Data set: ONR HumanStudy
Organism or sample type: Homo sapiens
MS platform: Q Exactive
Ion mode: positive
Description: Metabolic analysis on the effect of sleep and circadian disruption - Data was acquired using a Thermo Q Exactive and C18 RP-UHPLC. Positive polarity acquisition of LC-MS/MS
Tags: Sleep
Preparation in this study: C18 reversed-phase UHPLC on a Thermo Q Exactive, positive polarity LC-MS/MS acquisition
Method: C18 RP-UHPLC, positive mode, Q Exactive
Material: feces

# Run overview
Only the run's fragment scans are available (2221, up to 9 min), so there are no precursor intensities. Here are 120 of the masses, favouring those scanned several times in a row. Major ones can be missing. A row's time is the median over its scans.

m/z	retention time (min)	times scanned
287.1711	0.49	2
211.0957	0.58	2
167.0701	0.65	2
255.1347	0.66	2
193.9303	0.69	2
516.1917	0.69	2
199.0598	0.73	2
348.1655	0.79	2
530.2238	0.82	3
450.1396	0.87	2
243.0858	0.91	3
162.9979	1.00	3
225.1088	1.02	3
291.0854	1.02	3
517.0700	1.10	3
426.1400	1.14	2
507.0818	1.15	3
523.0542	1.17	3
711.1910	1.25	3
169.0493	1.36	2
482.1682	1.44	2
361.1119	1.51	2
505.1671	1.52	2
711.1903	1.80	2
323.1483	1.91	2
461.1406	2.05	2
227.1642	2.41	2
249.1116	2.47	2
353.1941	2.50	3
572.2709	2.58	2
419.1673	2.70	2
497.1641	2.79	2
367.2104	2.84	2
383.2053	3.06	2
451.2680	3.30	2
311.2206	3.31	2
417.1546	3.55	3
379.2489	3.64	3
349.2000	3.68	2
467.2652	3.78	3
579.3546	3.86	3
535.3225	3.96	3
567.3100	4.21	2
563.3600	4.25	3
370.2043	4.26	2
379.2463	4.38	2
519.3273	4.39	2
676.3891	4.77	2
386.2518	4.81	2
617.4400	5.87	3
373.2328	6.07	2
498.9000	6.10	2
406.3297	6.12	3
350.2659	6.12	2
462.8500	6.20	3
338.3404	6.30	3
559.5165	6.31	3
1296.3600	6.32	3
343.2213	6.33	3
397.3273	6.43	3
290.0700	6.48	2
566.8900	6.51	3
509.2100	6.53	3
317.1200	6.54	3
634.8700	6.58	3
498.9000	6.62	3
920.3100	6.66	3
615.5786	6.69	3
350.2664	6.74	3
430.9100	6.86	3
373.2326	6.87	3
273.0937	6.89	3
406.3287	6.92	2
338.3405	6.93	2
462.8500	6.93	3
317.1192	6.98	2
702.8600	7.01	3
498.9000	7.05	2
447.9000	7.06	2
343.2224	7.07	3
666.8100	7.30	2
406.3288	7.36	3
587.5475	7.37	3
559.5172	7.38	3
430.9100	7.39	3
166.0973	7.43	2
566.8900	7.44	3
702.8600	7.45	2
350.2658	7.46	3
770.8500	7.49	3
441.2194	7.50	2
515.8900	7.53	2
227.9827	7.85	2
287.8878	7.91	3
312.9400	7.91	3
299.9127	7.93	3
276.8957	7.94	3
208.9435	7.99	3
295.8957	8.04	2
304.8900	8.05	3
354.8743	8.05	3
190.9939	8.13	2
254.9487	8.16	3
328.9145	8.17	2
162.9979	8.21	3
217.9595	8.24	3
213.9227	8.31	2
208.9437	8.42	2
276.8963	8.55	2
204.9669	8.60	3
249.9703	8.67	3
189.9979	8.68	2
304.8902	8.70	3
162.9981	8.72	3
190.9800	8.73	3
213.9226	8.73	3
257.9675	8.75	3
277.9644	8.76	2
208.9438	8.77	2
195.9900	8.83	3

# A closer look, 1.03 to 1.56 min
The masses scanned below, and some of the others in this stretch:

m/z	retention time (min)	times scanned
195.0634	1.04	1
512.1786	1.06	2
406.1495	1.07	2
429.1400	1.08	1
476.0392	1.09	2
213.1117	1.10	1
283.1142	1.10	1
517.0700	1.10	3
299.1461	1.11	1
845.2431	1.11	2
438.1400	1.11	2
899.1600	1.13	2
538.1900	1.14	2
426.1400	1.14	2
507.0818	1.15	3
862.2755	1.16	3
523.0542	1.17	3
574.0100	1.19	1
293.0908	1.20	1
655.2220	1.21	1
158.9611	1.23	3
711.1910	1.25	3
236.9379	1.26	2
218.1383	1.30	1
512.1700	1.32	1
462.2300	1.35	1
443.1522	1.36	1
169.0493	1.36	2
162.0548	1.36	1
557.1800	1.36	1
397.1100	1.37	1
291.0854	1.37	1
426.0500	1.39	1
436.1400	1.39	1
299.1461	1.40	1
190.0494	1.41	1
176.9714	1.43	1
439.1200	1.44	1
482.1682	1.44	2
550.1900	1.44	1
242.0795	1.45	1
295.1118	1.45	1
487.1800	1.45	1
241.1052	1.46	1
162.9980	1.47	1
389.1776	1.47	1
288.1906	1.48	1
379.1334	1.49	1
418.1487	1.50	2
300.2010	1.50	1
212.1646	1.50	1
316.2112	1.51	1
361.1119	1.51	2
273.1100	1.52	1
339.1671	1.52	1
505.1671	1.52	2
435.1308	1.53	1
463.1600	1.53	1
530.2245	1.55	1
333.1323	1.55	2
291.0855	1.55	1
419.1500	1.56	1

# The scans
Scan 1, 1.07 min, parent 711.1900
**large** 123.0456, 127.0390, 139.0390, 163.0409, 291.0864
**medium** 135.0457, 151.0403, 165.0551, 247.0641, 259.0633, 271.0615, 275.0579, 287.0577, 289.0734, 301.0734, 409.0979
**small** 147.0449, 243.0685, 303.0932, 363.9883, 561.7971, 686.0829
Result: Likely formula C35H34O16 ([M+H]+, ion C35H35O16+). Estimated probability 0.95. Likely class: Flavonoids.
Ranked candidates for C35H34O16 [M+H]+: Oc1cc(O)c2c(c1)OC(c1ccc(O)c(O)c1)C(OC1OCC(O)C(O)C1O)C2c1c(O)cc(O)c2c1OC(c1ccc(O)c(O)c1)C(O)C2 (in silico), p=0.16; Oc1cc(O)c2c(c1)OC(c1ccc(O)c(O)c1)C(O)C2c1c(OC2OCC(O)C(O)C2O)cc(O)c2c1OC(c1ccc(O)c(O)c1)C(O)C2, p=0.06; not listed, p=0.78
Annotated peaks: 409.0979 C15H21O13+; 303.0932 C9H19O11+; 301.0734 C16H13O6+; 291.0864 C15H15O6+; 271.0615 C15H11O5+; 247.0641 C6H15O10+; 165.0551 C9H9O3+; 151.0403 C8H7O3+; 147.0449 C9H7O2+; 139.0390 C7H7O3+; 127.0390 C6H7O3+

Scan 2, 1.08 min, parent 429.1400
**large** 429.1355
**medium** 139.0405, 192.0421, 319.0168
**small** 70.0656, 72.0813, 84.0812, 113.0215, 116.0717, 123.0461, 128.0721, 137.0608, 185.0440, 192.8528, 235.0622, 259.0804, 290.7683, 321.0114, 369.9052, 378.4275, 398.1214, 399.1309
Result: Mass differences fit CH2O to 399.1309. By mass alone: 128.0721 C6H10NO2+, 116.0717 C5H10NO2+, 84.0812 C5H10N+, 72.0813 C4H10N+, 70.0656 C4H8N+.

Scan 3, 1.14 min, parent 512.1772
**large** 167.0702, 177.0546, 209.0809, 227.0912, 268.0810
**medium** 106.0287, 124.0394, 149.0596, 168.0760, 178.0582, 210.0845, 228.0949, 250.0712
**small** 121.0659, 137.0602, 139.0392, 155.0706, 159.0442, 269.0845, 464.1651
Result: Likely formula C23H29NO12 ([M+H]+, ion C23H30NO12+). Estimated probability 0.96.
Annotated peaks: 268.0810 C12H14NO6+; 250.0712 C12H12NO5+; 227.0912 C11H15O5+; 209.0809 C11H13O4+; 177.0546 C10H9O3+; 167.0702 C9H11O3+; 159.0442 C10H7O2+; 155.0706 C8H11O3+; 149.0596 C9H9O2+; 139.0392 C7H7O3+; 137.0602 C8H9O2+; 124.0394 C6H6NO2+; 121.0659 C8H9O+; 106.0287 C6H4NO+

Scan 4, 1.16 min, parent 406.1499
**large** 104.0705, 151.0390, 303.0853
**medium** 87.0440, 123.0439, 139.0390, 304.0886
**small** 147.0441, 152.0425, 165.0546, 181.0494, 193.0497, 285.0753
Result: Likely formula C20H23NO8 ([M+H]+, ion C20H24NO8+). Estimated probability 0.95. Likely class: Flavonoids.
Ranked candidates for C20H23NO8 [M+H]+: O=C(O)CCCNCc1c(O)cc(O)c2c1OC(c1ccc(O)c(O)c1)C(O)C2 (in silico), p=0.20; not listed, p=0.80
Annotated peaks: 303.0853 C16H15O6+; 285.0753 C16H13O5+; 193.0497 C10H9O4+; 181.0494 C9H9O4+; 165.0546 C9H9O3+; 151.0390 C8H7O3+; 147.0441 C9H7O2+; 139.0390 C7H7O3+; 123.0439 C7H7O2+; 104.0705 C4H10NO2+; 87.0440 C4H7O2+

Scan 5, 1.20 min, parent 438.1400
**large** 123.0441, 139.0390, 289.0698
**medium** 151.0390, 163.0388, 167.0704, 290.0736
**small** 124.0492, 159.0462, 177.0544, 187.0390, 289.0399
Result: Likely formula C20H20O10 ([M+NH4]+, ion C20H24NO10+). Estimated probability 0.99. Likely class: Flavonoids.
Annotated peaks: 289.0698 C15H13O6+; 187.0390 C11H7O3+; 177.0544 C10H9O3+; 167.0704 C9H11O3+; 163.0388 C9H7O3+; 151.0390 C8H7O3+; 139.0390 C7H7O3+; 123.0441 C7H7O2+

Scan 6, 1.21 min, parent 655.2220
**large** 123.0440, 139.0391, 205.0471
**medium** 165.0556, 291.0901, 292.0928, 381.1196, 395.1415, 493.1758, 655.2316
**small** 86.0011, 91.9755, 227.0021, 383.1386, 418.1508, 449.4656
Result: Likely formula C28H40O16 ([M+Na]+, ion C28H40NaO16+). Another ion of the same compound would help confirm this. Estimated probability 0.92.
Annotated peaks: 493.1758 C17H33O16+; 395.1415 C12H27O14+; 381.1196 C18H21O9+; 291.0901 C8H19O11+; 205.0471 C9H10NaO4+; 165.0556 C9H9O3+; 139.0391 C7H7O3+; 123.0440 C7H7O2+

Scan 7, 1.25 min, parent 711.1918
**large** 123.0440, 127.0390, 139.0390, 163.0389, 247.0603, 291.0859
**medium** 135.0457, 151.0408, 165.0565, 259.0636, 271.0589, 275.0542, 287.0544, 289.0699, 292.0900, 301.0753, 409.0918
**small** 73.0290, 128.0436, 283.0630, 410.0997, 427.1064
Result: Likely formula C35H34O16 ([M+H]+, ion C35H35O16+). Estimated probability 0.97. Likely class: Flavonoids.
Ranked candidates for C35H34O16 [M+H]+: Oc1cc(O)c2c(c1)OC(c1ccc(O)c(O)c1)C(OC1OCC(O)C(O)C1O)C2c1c(O)cc(O)c2c1OC(c1ccc(O)c(O)c1)C(O)C2 (in silico), p=0.16; Oc1cc(O)c2c(c1)OC(c1ccc(O)c(O)c1)C(O)C2c1c(OC2OCC(O)C(O)C2O)cc(O)c2c1OC(c1ccc(O)c(O)c1)C(O)C2, p=0.06; not listed, p=0.78
Annotated peaks: 427.1064 C15H23O14+; 409.0918 C22H17O8+; 301.0753 C9H17O11+; 291.0859 C15H15O6+; 289.0699 C15H13O6+; 287.0544 C15H11O6+; 275.0542 C14H11O6+; 271.0589 C15H11O5+; 259.0636 C7H15O10+; 247.0603 C13H11O5+; 163.0389 C9H7O3+; 139.0390 C7H7O3+; 127.0390 C6H7O3+; 123.0440 C7H7O2+; 73.0290 C3H5O2+

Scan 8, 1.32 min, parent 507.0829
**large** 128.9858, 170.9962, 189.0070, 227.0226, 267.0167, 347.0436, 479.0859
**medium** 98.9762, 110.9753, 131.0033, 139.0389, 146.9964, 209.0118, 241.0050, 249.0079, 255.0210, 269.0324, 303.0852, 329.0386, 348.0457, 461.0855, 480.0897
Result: Likely metal adduct ion. Estimated probability 0.75.

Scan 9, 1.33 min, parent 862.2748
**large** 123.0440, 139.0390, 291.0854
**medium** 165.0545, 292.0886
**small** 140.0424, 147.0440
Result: Likely Oc1ccc(C2Oc3cc(OC4OCC(O)C(O)C4O)cc(O)c3CC2O)cc1O or a close isomer (C20H22O10, [2M+NH4]+). Estimated probability 0.78. Likely class: Flavonoids. Another ion of the same compound would help confirm this.
Annotated peaks: 291.0854 C15H15O6+; 165.0545 C9H9O3+; 147.0440 C9H7O2+; 139.0390 C7H7O3+; 123.0440 C7H7O2+

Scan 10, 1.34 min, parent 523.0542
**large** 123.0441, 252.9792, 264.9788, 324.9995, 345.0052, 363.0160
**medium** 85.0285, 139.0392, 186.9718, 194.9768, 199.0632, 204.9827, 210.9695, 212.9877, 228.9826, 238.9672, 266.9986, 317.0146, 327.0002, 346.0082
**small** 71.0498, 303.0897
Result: Ranked ion formulas (unconfirmed): C22H19O13S+, score 0.13. By mass alone: 85.0285 C4H5O2+.

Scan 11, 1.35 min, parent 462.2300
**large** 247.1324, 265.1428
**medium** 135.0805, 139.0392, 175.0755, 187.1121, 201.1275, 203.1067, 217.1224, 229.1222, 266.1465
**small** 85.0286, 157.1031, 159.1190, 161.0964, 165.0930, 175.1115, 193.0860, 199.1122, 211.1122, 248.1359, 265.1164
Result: Likely formula C21H32O10 ([M+NH4]+, ion C21H36NO10+). Estimated probability 0.99. Likely class: Prenol lipids.
Ranked candidates for C21H32O10 [M+NH4]+: dihydrophaseic acid 4-O-glucoside, CC(C=CC1(O)C2(C)COC1(C)CC(OC1OC(CO)C(O)C(O)C1O)C2)=CC(=O)O, p=0.28; CC1C2(OC3OC(CO)C(O)C(O)C3O)CC34CC(=O)OC3(CC(O)C4C)C1(C)CO2, p=0.05; not listed, p=0.67
Annotated peaks: 265.1428 C15H21O4+; 247.1324 C15H19O3+; 229.1222 C15H17O2+; 217.1224 C14H17O2+; 211.1122 C15H15O+; 203.1067 C13H15O2+; 201.1275 C14H17O+; 199.1122 C14H15O+; 193.0860 C11H13O3+; 187.1121 C13H15O+; 175.1115 C12H15O+; 175.0755 C11H11O2+; 161.0964 C11H13O+; 139.0392 C7H7O3+; 135.0805 C9H11O+; 85.0286 C4H5O2+

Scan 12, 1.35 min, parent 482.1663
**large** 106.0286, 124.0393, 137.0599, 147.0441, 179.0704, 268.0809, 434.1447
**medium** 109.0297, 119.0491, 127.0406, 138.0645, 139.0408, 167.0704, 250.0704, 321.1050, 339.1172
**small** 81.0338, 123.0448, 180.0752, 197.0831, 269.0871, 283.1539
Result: Likely formula C22H27NO11 ([M+H]+, ion C22H28NO11+). A better scan would help confirm this. Estimated probability 0.91.
Ranked candidates for C22H27NO11 [M+H]+: COc1cc(C(O)C(O)CO)ccc1OC1OC(COC(=O)c2cccnc2)C(O)C(O)C1O (in silico), p=0.19; not listed, p=0.81
Annotated peaks: 434.1447 C21H24NO9+ (CH4O2 lost); 283.1539 C15H23O5+; 268.0809 C12H14NO6+; 250.0704 C12H12NO5+; 179.0704 C10H11O3+; 167.0704 C9H11O3+; 147.0441 C9H7O2+; 137.0599 C8H9O2+; 124.0393 C6H6NO2+; 123.0448 C7H7O2+; 119.0491 C8H7O+; 109.0297 C6H5O2+; 106.0286 C6H4NO+; 81.0338 C5H5O+

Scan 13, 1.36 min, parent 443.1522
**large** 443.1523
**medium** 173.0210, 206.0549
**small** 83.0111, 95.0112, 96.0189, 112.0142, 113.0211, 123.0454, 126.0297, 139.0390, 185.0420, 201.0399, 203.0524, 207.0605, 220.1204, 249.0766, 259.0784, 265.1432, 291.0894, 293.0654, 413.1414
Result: Likely formula C18H28O11 ([M+Na]+, ion C18H28NaO11+). Estimated probability 0.96.
Annotated peaks: 443.1523 C18H28NaO11+ precursor; 413.1414 C17H26NaO10+ (CH2O lost); 293.0654 C12H14NaO7+; 291.0894 C8H19O11+; 259.0784 C9H16NaO7+; 203.0524 C6H12NaO6+; 201.0399 C8H9O6+; 185.0420 C6H10NaO5+; 173.0210 C8H6NaO3+; 139.0390 C7H7O3+; 123.0454 C7H7O2+; 113.0211 C3H6NaO3+; 95.0112 C3H4NaO2+; 83.0111 C2H4NaO2+

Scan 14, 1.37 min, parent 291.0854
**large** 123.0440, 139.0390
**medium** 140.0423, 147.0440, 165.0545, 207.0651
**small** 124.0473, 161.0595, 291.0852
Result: epicatechin, C15H14O6, [M+H]+, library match (level 2). SMILES Oc1cc(O)c2c(c1)OC(c1ccc(O)c(O)c1)C(O)C2 Alternative with the same formula: 3`,4,4`,5,7-Pentahydroxyflavan (Oc1cc(O)c2c(c1)OC(c1ccc(O)c(O)c1)CC2O). Compound class: Phenylpropanoids and polyketides > Flavonoids.
Annotated peaks: 291.0852 C15H15O6+ precursor; 207.0651 C11H11O4+ (C4H4O2 lost); 165.0545 C9H9O3+; 161.0595 C10H9O2+; 147.0440 C9H7O2+; 139.0390 C7H7O3+; 123.0440 C7H7O2+

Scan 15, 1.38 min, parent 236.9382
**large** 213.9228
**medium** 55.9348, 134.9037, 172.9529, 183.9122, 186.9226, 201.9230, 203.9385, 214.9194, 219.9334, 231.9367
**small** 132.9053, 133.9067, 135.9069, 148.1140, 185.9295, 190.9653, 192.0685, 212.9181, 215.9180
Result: Likely inorganic or metal-containing ion. Estimated probability 0.80.

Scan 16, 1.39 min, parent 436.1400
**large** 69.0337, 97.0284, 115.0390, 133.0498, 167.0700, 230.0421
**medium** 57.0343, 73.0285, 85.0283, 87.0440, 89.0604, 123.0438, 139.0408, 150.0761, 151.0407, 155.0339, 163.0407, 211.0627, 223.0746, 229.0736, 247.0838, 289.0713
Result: Composition C17H26NO12+; not identified further. Estimated probability 0.99.
Annotated peaks: 289.0713 C15H13O6+; 223.0746 C15H11O2+; 167.0700 C9H11O3+; 155.0339 C7H7O4+; 150.0761 C5H12NO4+; 133.0498 C5H9O4+; 123.0438 C7H7O2+; 115.0390 C5H7O3+; 97.0284 C5H5O2+; 89.0604 C4H9O2+; 87.0440 C4H7O2+; 85.0283 C4H5O2+; 73.0285 C3H5O2+; 69.0337 C4H5O+; 57.0343 C3H5O+

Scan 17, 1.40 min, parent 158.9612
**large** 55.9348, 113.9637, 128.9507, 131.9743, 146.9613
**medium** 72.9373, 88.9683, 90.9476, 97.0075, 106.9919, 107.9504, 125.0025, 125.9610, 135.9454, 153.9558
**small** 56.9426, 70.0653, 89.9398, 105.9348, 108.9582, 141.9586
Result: Likely inorganic or metal-containing ion. Estimated probability 0.80.

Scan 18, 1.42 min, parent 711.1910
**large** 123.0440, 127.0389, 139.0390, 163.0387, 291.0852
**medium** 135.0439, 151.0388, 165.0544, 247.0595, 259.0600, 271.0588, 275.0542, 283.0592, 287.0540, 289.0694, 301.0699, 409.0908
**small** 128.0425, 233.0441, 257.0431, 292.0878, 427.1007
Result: Likely formula C35H34O16 ([M+H]+, ion C35H35O16+). Estimated probability 0.98. Likely class: Flavonoids.
Ranked candidates for C35H34O16 [M+H]+: Oc1cc(O)c2c(c1)OC(c1ccc(O)c(O)c1)C(OC1OCC(O)C(O)C1O)C2c1c(O)cc(O)c2c1OC(c1ccc(O)c(O)c1)C(O)C2 (in silico), p=0.16; Oc1cc(O)c2c(c1)OC(c1ccc(O)c(O)c1)C(O)C2c1c(OC2OCC(O)C(O)C2O)cc(O)c2c1OC(c1ccc(O)c(O)c1)C(O)C2, p=0.06; not listed, p=0.78
Annotated peaks: 427.1007 C22H19O9+; 409.0908 C22H17O8+; 301.0699 C16H13O6+; 291.0852 C15H15O6+; 289.0694 C15H13O6+; 287.0540 C15H11O6+; 283.0592 C16H11O5+; 275.0542 C14H11O6+; 271.0588 C15H11O5+; 259.0600 C14H11O5+; 257.0431 C14H9O5+; 247.0595 C13H11O5+; 233.0441 C12H9O5+; 165.0544 C9H9O3+; 163.0387 C9H7O3+; 151.0388 C8H7O3+; 139.0390 C7H7O3+; 135.0439 C8H7O2+; 127.0389 C6H7O3+; 123.0440 C7H7O2+

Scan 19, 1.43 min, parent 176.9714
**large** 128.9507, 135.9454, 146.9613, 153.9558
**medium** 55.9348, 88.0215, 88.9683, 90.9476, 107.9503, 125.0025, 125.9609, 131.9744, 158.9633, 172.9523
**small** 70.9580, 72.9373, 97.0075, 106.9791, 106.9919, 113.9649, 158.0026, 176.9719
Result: Likely inorganic or metal-containing ion. Estimated probability 0.80.

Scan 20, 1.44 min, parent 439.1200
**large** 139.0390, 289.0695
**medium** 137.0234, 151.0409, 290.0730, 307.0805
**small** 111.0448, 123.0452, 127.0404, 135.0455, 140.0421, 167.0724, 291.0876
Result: Not annotated.

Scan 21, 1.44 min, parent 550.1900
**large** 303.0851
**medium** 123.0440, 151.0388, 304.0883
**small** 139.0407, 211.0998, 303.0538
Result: Ranked ion formulas (unconfirmed): C26H32NO12+, score 0.24.

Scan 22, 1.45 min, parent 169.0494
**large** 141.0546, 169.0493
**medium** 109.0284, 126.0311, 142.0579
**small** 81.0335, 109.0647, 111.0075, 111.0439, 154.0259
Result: Composition C8H9O4+; not identified further. Estimated probability 1.00.
Annotated peaks: 169.0493 C8H9O4+ precursor; 141.0546 C7H9O3+ (CO lost); 111.0439 C6H7O2+ (C2H2O2 lost); 111.0075 C5H3O3+ (C3H6O lost); 109.0284 C6H5O2+ (C2H4O2 lost); 81.0335 C5H5O+ (C3H4O3 lost)

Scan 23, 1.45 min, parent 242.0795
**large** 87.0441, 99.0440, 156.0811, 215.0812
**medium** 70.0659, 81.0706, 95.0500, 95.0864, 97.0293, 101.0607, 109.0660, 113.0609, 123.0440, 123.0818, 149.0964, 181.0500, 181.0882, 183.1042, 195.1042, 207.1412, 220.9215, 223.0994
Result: Mass differences fit C2H8NO4P to 101.0607. By mass alone: 156.0811 C11H10N+, 123.0818 C8H11O+, 113.0609 C6H9O2+, 109.0660 C7H9O+, 101.0607 C5H9O2+, 95.0864 C7H11+, 95.0500 C6H7O+, 87.0441 C4H7O2+, 81.0706 C6H9+, 70.0659 C4H8N+.

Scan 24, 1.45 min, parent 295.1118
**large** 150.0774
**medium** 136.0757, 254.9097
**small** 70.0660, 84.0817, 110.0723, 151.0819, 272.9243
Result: Ranked ion formulas (unconfirmed): C14H19N2O3S+, score 0.11. By mass alone: 84.0817 C5H10N+, 70.0660 C4H8N+.

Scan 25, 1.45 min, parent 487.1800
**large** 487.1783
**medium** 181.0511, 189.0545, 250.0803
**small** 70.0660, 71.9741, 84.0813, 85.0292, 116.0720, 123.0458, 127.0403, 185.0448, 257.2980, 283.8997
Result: By mass alone: 116.0720 C5H10NO2+, 85.0292 C4H5O2+, 84.0813 C5H10N+, 70.0660 C4H8N+.

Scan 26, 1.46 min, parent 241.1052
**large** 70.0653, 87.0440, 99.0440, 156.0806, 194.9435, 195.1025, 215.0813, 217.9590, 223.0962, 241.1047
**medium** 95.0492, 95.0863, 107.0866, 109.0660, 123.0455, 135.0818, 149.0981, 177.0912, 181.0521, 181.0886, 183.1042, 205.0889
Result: Mass differences fit H2O to 223.0962. By mass alone: 95.0863 C7H11+, 87.0440 C4H7O2+, 70.0653 C4H8N+.

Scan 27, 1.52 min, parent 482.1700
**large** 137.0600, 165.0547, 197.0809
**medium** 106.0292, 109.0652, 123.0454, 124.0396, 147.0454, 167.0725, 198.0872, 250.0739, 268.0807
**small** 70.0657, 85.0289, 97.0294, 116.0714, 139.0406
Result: Ranked ion formulas (unconfirmed): C19H32NO11S+, score 0.09. By mass alone: 97.0294 C5H5O2+, 85.0289 C4H5O2+, 70.0657 C4H8N+.

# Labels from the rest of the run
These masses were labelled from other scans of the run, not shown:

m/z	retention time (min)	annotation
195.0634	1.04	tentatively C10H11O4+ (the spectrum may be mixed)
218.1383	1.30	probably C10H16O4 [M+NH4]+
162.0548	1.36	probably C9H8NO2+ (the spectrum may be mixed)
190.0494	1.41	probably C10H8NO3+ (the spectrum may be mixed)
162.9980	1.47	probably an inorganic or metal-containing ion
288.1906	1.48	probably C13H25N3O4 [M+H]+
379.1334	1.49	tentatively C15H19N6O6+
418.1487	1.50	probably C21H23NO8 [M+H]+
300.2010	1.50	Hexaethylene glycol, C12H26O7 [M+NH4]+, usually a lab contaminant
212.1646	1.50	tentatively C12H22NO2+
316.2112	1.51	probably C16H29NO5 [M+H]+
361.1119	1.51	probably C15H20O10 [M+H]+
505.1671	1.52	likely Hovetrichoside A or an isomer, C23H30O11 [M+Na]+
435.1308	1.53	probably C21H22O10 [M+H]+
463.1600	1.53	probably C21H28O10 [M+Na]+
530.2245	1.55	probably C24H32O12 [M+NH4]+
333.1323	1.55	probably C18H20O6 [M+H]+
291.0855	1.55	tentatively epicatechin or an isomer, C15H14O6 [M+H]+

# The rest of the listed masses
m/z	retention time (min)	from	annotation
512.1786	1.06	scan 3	probably C23H29NO12 [M+H]+
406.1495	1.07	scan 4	probably C20H23NO8 [M+H]+
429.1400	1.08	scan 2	not assigned
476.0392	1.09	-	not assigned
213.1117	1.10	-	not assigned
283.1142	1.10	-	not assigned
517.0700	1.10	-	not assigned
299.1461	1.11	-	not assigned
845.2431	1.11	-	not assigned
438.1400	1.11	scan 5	probably C20H20O10 [M+NH4]+
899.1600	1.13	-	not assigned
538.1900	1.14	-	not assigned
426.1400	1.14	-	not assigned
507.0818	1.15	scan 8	probably a metal adduct ion
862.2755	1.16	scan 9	likely Oc1ccc(C2Oc3cc(OC4OCC(O)C(O)C4O)cc(O)c3CC2O)cc1O or an isomer, C20H22O10 [2M+NH4]+
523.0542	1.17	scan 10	not assigned
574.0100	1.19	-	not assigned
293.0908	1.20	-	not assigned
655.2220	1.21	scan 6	probably C28H40O16 [M+Na]+
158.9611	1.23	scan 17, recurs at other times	probably an inorganic or metal-containing ion (perhaps background, or a peak's tail)
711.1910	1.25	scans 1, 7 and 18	probably C35H34O16 [M+H]+
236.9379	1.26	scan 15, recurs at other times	probably an inorganic or metal-containing ion (perhaps background, or a peak's tail)
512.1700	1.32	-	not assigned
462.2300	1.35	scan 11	probably C21H32O10 [M+NH4]+
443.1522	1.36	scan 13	probably C18H28O11 [M+Na]+
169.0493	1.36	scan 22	C8H9O4+
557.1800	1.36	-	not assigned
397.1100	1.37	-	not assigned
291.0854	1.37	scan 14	putatively epicatechin or an isomer, C15H14O6 [M+H]+
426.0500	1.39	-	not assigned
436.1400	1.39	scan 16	C17H26NO12+
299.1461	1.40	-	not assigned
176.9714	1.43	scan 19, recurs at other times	probably an inorganic or metal-containing ion (perhaps background, or a peak's tail)
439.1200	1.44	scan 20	not assigned
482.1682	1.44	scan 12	probably C22H27NO11 [M+H]+
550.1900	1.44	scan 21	not assigned
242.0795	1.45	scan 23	not assigned
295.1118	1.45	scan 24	not assigned
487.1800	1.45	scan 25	not assigned
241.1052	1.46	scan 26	not assigned
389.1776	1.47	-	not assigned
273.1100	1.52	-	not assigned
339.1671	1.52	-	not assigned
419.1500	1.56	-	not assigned